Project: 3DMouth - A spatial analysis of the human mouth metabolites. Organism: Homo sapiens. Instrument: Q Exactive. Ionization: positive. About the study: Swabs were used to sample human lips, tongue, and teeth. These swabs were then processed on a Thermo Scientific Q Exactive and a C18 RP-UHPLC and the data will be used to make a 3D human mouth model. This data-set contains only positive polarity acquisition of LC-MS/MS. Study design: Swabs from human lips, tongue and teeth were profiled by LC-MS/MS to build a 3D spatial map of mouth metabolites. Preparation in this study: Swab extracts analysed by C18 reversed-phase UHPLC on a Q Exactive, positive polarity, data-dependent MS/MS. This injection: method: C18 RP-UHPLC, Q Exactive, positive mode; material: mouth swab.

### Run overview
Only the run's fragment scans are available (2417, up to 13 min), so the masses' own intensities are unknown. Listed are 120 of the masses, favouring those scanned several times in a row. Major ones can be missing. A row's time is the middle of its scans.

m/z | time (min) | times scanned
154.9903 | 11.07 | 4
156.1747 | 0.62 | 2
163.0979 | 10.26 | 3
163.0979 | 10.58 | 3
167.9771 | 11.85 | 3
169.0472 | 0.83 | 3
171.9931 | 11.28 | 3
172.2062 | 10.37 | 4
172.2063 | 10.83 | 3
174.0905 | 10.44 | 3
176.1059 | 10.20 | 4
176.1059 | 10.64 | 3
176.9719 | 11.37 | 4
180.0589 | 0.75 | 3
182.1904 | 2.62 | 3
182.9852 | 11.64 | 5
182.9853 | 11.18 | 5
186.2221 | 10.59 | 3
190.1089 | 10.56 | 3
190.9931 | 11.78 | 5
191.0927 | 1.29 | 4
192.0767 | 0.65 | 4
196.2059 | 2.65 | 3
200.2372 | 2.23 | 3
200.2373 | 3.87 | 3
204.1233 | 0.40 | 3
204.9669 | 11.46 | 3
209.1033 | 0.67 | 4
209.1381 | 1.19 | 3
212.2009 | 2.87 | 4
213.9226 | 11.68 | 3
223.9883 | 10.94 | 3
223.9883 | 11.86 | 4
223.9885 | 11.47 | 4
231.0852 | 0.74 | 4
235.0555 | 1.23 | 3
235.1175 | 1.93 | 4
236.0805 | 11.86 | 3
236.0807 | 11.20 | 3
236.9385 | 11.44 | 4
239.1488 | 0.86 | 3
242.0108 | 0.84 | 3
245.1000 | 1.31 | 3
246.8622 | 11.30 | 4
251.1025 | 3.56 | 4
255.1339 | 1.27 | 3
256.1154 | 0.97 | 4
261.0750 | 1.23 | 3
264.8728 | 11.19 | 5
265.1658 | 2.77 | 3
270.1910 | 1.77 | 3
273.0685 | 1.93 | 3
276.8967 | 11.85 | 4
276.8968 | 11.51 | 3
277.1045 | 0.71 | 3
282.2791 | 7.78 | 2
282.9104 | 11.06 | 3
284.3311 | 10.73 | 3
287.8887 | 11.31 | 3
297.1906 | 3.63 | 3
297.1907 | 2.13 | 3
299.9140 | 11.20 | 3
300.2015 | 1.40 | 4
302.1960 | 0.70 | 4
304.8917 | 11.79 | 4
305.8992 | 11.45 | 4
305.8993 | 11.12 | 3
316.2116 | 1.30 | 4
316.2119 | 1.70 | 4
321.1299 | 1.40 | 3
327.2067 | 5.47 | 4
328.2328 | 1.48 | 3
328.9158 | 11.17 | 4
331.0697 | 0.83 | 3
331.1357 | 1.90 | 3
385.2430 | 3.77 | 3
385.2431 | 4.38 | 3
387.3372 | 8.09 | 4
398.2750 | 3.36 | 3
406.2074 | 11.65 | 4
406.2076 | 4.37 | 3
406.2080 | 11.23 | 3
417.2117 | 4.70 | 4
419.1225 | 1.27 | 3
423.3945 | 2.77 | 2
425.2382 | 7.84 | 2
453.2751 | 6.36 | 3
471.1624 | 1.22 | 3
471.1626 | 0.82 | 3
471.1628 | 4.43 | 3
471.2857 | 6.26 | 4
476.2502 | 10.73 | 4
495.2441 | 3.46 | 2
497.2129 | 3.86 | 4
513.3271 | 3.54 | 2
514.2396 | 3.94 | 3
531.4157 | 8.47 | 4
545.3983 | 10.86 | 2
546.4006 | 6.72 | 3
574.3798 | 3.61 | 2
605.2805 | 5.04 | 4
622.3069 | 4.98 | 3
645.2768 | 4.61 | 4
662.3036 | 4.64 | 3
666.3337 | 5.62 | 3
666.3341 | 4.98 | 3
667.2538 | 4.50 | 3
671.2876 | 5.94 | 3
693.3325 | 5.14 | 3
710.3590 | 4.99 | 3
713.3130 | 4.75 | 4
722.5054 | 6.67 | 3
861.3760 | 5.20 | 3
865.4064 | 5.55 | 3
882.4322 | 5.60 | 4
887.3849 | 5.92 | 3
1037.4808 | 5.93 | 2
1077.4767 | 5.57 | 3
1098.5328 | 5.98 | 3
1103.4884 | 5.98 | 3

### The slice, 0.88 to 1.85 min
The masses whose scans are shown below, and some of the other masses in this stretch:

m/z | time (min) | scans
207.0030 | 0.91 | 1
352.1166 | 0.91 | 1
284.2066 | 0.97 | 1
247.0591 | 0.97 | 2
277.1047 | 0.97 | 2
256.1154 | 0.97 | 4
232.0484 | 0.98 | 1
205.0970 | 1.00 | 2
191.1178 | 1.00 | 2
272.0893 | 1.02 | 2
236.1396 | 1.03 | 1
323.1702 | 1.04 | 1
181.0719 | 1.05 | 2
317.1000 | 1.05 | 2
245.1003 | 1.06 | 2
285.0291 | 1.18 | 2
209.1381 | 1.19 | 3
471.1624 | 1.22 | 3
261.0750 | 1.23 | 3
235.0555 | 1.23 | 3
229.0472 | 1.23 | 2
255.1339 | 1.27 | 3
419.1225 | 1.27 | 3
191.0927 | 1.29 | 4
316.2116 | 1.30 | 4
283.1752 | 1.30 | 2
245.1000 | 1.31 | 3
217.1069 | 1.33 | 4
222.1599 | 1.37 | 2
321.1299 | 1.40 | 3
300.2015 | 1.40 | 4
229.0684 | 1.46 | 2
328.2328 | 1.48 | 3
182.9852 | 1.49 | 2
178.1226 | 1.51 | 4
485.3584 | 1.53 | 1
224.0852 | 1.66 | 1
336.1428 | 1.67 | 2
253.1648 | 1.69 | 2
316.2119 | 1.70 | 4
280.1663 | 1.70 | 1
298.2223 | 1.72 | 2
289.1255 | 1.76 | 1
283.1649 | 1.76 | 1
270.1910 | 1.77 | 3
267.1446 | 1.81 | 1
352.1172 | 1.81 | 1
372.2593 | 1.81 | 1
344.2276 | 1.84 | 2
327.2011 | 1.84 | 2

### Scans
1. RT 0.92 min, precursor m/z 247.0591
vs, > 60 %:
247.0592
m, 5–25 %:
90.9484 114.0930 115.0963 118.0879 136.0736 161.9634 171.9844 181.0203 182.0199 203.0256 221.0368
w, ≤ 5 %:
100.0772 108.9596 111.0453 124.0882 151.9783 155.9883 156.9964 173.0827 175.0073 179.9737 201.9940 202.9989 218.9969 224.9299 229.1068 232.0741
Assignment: Fragments with one fitting formula: 111.0453 C6H7O2+.

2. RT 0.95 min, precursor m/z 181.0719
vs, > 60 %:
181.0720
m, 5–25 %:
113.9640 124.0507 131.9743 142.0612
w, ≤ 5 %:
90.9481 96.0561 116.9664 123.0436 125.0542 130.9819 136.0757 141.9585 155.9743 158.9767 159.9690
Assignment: [M+H]+ of C7H8N4O2, probably Theophylline, Cn1c(=O)c2[nH]cnc2n(C)c1=O. Confidence 0.83. Class: Imidazopyrimidines.
Chance of each structure for C7H8N4O2 [M+H]+: Theophylline, Cn1c(=O)c2[nH]cnc2n(C)c1=O, p=0.83; Paraxanthine, Cn1c(O)nc2ncn(C)c2c1=O, p=0.07; other, p=0.10
Peak assignments: 124.0507 C5H6N3O+ loss of C2H3NO; 142.0612 C5H8N3O2+ loss of C2HN; 181.0720 C7H9N4O2+ (precursor)

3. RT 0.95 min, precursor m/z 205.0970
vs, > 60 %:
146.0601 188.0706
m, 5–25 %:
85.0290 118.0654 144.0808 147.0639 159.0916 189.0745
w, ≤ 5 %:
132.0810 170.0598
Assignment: [M+H]+, C11H12N2O2, NC(Cc1c[nH]c2ccccc12)C(=O)O, Tryptophan [level 2] Could also be O=C(O)CNCc1c[nH]c2ccccc12.
Peak assignments: 118.0654 C8H8N+ loss of C3H5NO2; 132.0810 C9H10N+ loss of C2H3NO2; 144.0808 C10H10N+ loss of CH3NO2; 146.0601 C9H8NO+ loss of C2H5NO; 159.0916 C10H11N2+ loss of CH2O2; 170.0598 C11H8NO+ loss of H2O + NH3; 188.0706 C11H10NO2+ loss of NH3

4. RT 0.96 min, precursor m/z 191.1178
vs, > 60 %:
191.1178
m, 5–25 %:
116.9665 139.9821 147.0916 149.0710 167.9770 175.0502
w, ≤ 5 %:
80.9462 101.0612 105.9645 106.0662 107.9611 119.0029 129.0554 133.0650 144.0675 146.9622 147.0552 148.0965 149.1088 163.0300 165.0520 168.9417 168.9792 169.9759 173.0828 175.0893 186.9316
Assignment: Tentative composition C11H15N2O+. This scan alone may not settle the call.

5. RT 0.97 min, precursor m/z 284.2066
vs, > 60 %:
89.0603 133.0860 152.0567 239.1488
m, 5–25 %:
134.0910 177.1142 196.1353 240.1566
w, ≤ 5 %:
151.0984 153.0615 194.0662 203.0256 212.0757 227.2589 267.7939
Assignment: Tentative composition C12H30NO6+. Confidence 0.58.
Peak assignments: 89.0603 C4H9O2+; 152.0567 C4H10NO5+; 239.1488 C10H23O6+ loss of C2H7N

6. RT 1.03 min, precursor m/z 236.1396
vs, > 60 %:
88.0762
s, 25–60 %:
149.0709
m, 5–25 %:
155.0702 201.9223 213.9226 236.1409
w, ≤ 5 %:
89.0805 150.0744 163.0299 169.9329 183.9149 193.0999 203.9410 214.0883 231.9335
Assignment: Ion C12H18N3O2+, likely [M+H]+ of C12H17N3O2; structure open. Confidence 0.96.
Chance of each structure for C12H17N3O2 [M+H]+: N-(3-amino-4-methylphenyl)morpholine-4-carboxamide, Cc1ccc(NC(=O)N2CCOCC2)cc1N, p=0.23; N-(5-amino-2-methylphenyl)morpholine-4-carboxamide, Cc1ccc(N)cc1NC(=O)N1CCOCC1, p=0.05; other, p=0.72
Peak assignments: 88.0762 C4H10NO+; 149.0709 C8H9N2O+ loss of C4H9NO; 236.1409 C12H18N3O2+ (precursor)

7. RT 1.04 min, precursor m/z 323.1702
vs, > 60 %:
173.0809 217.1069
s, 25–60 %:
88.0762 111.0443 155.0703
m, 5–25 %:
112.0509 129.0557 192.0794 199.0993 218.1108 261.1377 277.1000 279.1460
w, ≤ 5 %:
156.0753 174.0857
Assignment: The ion is C14H27O8+. Confidence 0.98. Class: Fatty Acyls.
Peak assignments: 111.0443 C6H7O2+; 129.0557 C6H9O3+; 217.1069 C10H17O5+; 279.1460 C12H23O7+ loss of C2H4O

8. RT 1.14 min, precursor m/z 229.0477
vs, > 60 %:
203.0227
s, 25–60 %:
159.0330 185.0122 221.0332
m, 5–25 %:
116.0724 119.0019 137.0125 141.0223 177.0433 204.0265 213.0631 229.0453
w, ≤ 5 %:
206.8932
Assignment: The ion is C8H14KO5+. This ion alone may not settle the call. Some main peaks are unassigned, so the spectrum may be mixed.

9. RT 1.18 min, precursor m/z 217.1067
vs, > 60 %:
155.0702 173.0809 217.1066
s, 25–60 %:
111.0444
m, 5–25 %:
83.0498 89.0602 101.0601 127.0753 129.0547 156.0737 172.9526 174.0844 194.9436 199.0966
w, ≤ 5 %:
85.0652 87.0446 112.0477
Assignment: The ion is C10H17O5+. Confidence 0.99.
Peak assignments: 83.0498 C5H7O+; 87.0446 C4H7O2+; 89.0602 C4H9O2+; 101.0601 C5H9O2+; 111.0444 C6H7O2+; 127.0753 C7H11O2+ loss of C3H6O3; 129.0547 C6H9O3+ loss of C4H8O2; 199.0966 C10H15O4+ loss of H2O; 217.1066 C10H17O5+ (precursor)

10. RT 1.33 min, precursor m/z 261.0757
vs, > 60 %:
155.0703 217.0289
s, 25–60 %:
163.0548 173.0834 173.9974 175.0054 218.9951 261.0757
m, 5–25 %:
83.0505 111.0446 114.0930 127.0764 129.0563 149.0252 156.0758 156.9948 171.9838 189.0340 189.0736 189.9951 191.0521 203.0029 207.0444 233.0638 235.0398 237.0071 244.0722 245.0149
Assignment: Mass differences fit 3 H2O to 207.0444. Fragments with one fitting formula: 127.0764 C7H11O2+, 111.0446 C6H7O2+.

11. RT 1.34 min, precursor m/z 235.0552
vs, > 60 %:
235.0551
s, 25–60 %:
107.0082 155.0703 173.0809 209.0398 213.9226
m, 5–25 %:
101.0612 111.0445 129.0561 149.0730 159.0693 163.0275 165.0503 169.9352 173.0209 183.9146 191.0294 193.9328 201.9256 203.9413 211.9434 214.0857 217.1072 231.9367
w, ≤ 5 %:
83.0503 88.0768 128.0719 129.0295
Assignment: Fragments with one fitting formula: 83.0503 C5H7O+.

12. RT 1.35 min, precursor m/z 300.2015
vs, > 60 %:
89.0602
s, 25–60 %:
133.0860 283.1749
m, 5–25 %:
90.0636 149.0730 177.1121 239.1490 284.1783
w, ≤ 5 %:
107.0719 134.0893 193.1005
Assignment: C12H26O7, seen as [M+NH4]+; assigned to Hexaethylene glycol, OCCOCCOCCOCCOCCOCCO. Confidence 0.93.
Chance of each structure for C12H26O7 [M+NH4]+: Hexaethylene glycol, OCCOCCOCCOCCOCCOCCO, p=0.93; other, p=0.07
Peak assignments: 89.0602 C4H9O2+; 239.1490 C10H23O6+ loss of C2H7NO; 283.1749 C12H27O7+ loss of NH3

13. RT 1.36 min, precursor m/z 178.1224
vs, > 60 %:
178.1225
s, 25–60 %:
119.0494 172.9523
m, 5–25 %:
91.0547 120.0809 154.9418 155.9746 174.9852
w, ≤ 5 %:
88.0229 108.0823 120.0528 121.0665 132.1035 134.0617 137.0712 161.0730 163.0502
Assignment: The ion is C11H16NO+. Confidence 0.93.
Chance of each structure for C11H16NO [M]+: trimethyl(phenacyl)azanium, C[N+](C)(C)CC(=O)c1ccccc1, p=0.27; other, p=0.73
Peak assignments: 91.0547 C7H7+ loss of C4H9NO; 119.0494 C8H7O+ loss of C3H9N; 120.0809 C8H10N+ loss of C3H6O; 178.1225 C11H16NO+ (precursor)

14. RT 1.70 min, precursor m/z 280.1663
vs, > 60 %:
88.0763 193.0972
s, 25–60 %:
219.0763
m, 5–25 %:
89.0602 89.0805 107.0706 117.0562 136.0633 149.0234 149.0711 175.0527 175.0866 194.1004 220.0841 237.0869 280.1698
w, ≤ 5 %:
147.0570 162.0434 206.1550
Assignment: Tentative composition C14H22N3O3+. Confidence 0.52.
Peak assignments: 88.0763 C4H10NO+; 107.0706 C4H11O3+; 149.0234 C8H5O3+; 149.0711 C8H9N2O+; 175.0866 C10H11N2O+; 193.0972 C10H13N2O2+ loss of C4H9NO; 206.1550 C13H20NO+ loss of CH2N2O2; 280.1698 C14H22N3O3+ (precursor)

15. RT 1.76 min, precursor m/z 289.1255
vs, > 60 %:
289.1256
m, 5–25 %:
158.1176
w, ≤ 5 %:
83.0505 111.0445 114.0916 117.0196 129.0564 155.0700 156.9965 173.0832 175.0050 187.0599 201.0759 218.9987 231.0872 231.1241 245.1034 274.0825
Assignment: Tentative composition C11H22NaO7+. This ion alone may not settle the call.

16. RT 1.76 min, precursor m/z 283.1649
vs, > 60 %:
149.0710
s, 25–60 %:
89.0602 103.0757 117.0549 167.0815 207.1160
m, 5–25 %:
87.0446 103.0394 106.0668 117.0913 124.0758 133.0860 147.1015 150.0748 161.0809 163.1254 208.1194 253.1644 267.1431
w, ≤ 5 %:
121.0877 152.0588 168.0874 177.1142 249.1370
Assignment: Tentative composition C14H23N2O4+. Confidence 0.53.
Peak assignments: 87.0446 C4H7O2+; 103.0394 C4H7O3+; 103.0757 C5H11O2+; 117.0549 C5H9O3+; 117.0913 C6H13O2+; 124.0758 C7H10NO+; 147.1015 C7H15O3+; 149.0710 C8H9N2O+; 161.0809 C7H13O4+; 167.0815 C8H11N2O2+

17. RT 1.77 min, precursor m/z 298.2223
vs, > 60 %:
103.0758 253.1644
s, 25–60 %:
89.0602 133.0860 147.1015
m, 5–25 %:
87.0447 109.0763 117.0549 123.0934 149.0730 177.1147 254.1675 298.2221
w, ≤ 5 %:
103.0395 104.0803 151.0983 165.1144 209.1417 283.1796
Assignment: Tentative composition C13H32NO6+. Confidence 0.57.
Peak assignments: 87.0447 C4H7O2+; 89.0602 C4H9O2+; 103.0758 C5H11O2+; 117.0549 C5H9O3+; 147.1015 C7H15O3+; 253.1644 C11H25O6+ loss of C2H7N; 298.2221 C13H32NO6+ (precursor)

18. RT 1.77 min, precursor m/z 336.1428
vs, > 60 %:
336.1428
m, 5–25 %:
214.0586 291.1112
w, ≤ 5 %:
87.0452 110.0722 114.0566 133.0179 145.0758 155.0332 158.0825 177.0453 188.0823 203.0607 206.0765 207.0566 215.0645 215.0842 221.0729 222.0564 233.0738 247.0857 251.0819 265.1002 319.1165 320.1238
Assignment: Tentative composition C16H19N5NaO2+. This scan alone may not settle the call. Confidence 0.69.
Peak assignments: 87.0452 C4H7O2+; 110.0722 C5H8N3+; 145.0758 C9H9N2+; 188.0823 C10H10N3O+; 207.0566 C13H7N2O+; 214.0586 C9H9N3NaO2+; 221.0729 C14H9N2O+; 222.0564 C14H8NO2+; 247.0857 C14H12N2NaO+ loss of C2H7N3O; 251.0819 C15H11N2O2+; 319.1165 C16H16N4NaO2+ loss of NH3; 336.1428 C16H19N5NaO2+ (precursor)

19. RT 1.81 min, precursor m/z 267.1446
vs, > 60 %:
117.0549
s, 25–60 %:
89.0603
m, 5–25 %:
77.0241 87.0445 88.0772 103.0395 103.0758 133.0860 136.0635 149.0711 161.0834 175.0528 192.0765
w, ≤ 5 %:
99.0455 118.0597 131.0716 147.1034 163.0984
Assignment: Ion C11H23O7+, likely [M+H]+ of C11H22O7; structure open. Confidence 0.86.
Peak assignments: 77.0241 C2H5O3+; 87.0445 C4H7O2+; 89.0603 C4H9O2+; 103.0395 C4H7O3+; 103.0758 C5H11O2+; 117.0549 C5H9O3+; 131.0716 C6H11O3+

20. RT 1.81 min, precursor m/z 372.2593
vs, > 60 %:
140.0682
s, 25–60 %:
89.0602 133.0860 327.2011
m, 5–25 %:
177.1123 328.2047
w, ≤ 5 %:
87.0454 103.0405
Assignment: Ion C16H38NO8+, likely [M+NH4]+ of C16H34O8; structure open. Confidence 0.89. Class: Organooxygen compounds. This scan alone may not settle the call.
Chance of each structure for C16H34O8 [M+NH4]+: CCOCCOCCOCCOCCOCCOCCOCCO, p=0.16; other, p=0.84
Peak assignments: 89.0602 C4H9O2+; 177.1123 C8H17O4+; 327.2011 C14H31O8+ loss of C2H7N

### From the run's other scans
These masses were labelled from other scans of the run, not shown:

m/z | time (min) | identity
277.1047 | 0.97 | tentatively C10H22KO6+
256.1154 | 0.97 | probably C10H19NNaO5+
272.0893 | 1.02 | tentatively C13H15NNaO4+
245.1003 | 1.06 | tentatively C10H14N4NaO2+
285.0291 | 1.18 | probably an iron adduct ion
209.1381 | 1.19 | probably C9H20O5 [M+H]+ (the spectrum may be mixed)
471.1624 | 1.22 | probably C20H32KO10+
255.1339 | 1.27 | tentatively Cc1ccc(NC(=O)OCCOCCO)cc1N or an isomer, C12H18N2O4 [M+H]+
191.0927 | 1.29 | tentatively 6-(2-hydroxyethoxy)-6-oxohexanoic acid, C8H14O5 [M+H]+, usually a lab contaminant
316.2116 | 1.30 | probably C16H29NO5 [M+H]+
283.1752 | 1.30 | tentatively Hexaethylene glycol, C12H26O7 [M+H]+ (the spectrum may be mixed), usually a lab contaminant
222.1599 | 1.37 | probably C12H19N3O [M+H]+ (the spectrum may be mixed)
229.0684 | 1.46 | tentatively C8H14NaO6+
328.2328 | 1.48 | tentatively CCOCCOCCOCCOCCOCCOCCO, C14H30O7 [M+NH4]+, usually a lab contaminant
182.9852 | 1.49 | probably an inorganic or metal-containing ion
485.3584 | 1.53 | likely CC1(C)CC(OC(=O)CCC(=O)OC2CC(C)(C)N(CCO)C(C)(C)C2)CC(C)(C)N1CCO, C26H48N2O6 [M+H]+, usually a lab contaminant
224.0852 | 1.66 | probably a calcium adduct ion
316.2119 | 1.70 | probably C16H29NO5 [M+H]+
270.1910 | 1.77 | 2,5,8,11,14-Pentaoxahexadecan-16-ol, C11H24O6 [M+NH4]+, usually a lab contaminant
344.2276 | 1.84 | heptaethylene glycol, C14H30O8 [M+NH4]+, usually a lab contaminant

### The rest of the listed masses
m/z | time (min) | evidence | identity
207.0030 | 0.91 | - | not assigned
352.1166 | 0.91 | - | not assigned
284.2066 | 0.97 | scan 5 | tentatively C12H30NO6+
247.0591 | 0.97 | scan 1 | not assigned
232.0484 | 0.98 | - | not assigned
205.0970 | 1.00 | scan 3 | putatively Tryptophan or an isomer, C11H12N2O2 [M+H]+
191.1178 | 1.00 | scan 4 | tentatively C11H15N2O+
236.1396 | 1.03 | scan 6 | probably C12H17N3O2 [M+H]+
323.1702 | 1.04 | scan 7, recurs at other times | C14H27O8+ (perhaps background, or a peak's tail)
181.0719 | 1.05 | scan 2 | likely Theophylline, C7H8N4O2 [M+H]+
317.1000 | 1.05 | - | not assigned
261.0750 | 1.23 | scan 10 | not assigned
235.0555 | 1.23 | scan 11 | not assigned
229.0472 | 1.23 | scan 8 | probably C8H14KO5+ (the spectrum may be mixed)
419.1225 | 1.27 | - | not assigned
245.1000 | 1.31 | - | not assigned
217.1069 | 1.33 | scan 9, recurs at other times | C10H17O5+ (perhaps background, or a peak's tail)
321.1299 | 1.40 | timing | probably [M+K]+ of the molecule that gives 300.2015 (Hexaethylene glycol), usually a lab contaminant
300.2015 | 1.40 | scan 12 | Hexaethylene glycol, C12H26O7 [M+NH4]+, usually a lab contaminant
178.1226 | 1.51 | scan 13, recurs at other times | C11H16NO+ (perhaps background, or a peak's tail)
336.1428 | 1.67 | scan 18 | tentatively C16H19N5NaO2+
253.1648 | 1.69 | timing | probably [M+H]+ of the molecule that gives 270.1910 (2,5,8,11,14-Pentaoxahexadecan-16-ol), usually a lab contaminant
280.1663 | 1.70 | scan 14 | tentatively C14H22N3O3+
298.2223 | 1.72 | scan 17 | tentatively C13H32NO6+, in a PEG-type series, so probably a contaminant
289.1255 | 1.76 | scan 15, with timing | probably [M+Na]+ of the molecule that gives 267.1446 (C11H22O7)
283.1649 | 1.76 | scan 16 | tentatively C14H23N2O4+
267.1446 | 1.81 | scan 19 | probably C11H22O7 [M+H]+
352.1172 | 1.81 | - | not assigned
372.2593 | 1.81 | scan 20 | probably C16H34O8 [M+NH4]+
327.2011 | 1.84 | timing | probably [M+H]+ of the molecule that gives 344.2276 (heptaethylene glycol), usually a lab contaminant

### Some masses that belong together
- At 1.40 min, 2 masses probably come from one molecule, Hexaethylene glycol (C12H26O7), usually a lab contaminant: 300.2015 [M+NH4]+ and 321.1299 [M+K]+.
- At 1.77 min, 2 masses probably come from one molecule, 2,5,8,11,14-Pentaoxahexadecan-16-ol (C11H24O6), usually a lab contaminant: 270.1910 [M+NH4]+ and 253.1648 [M+H]+.
- At 1.81 min, 2 masses probably come from one molecule, C11H22O7: 267.1446 [M+H]+ and 289.1255 [M+Na]+.
- At 1.84 min, 2 masses probably come from one molecule, heptaethylene glycol (C14H30O8), usually a lab contaminant: 344.2276 [M+NH4]+ and 327.2011 [M+H]+.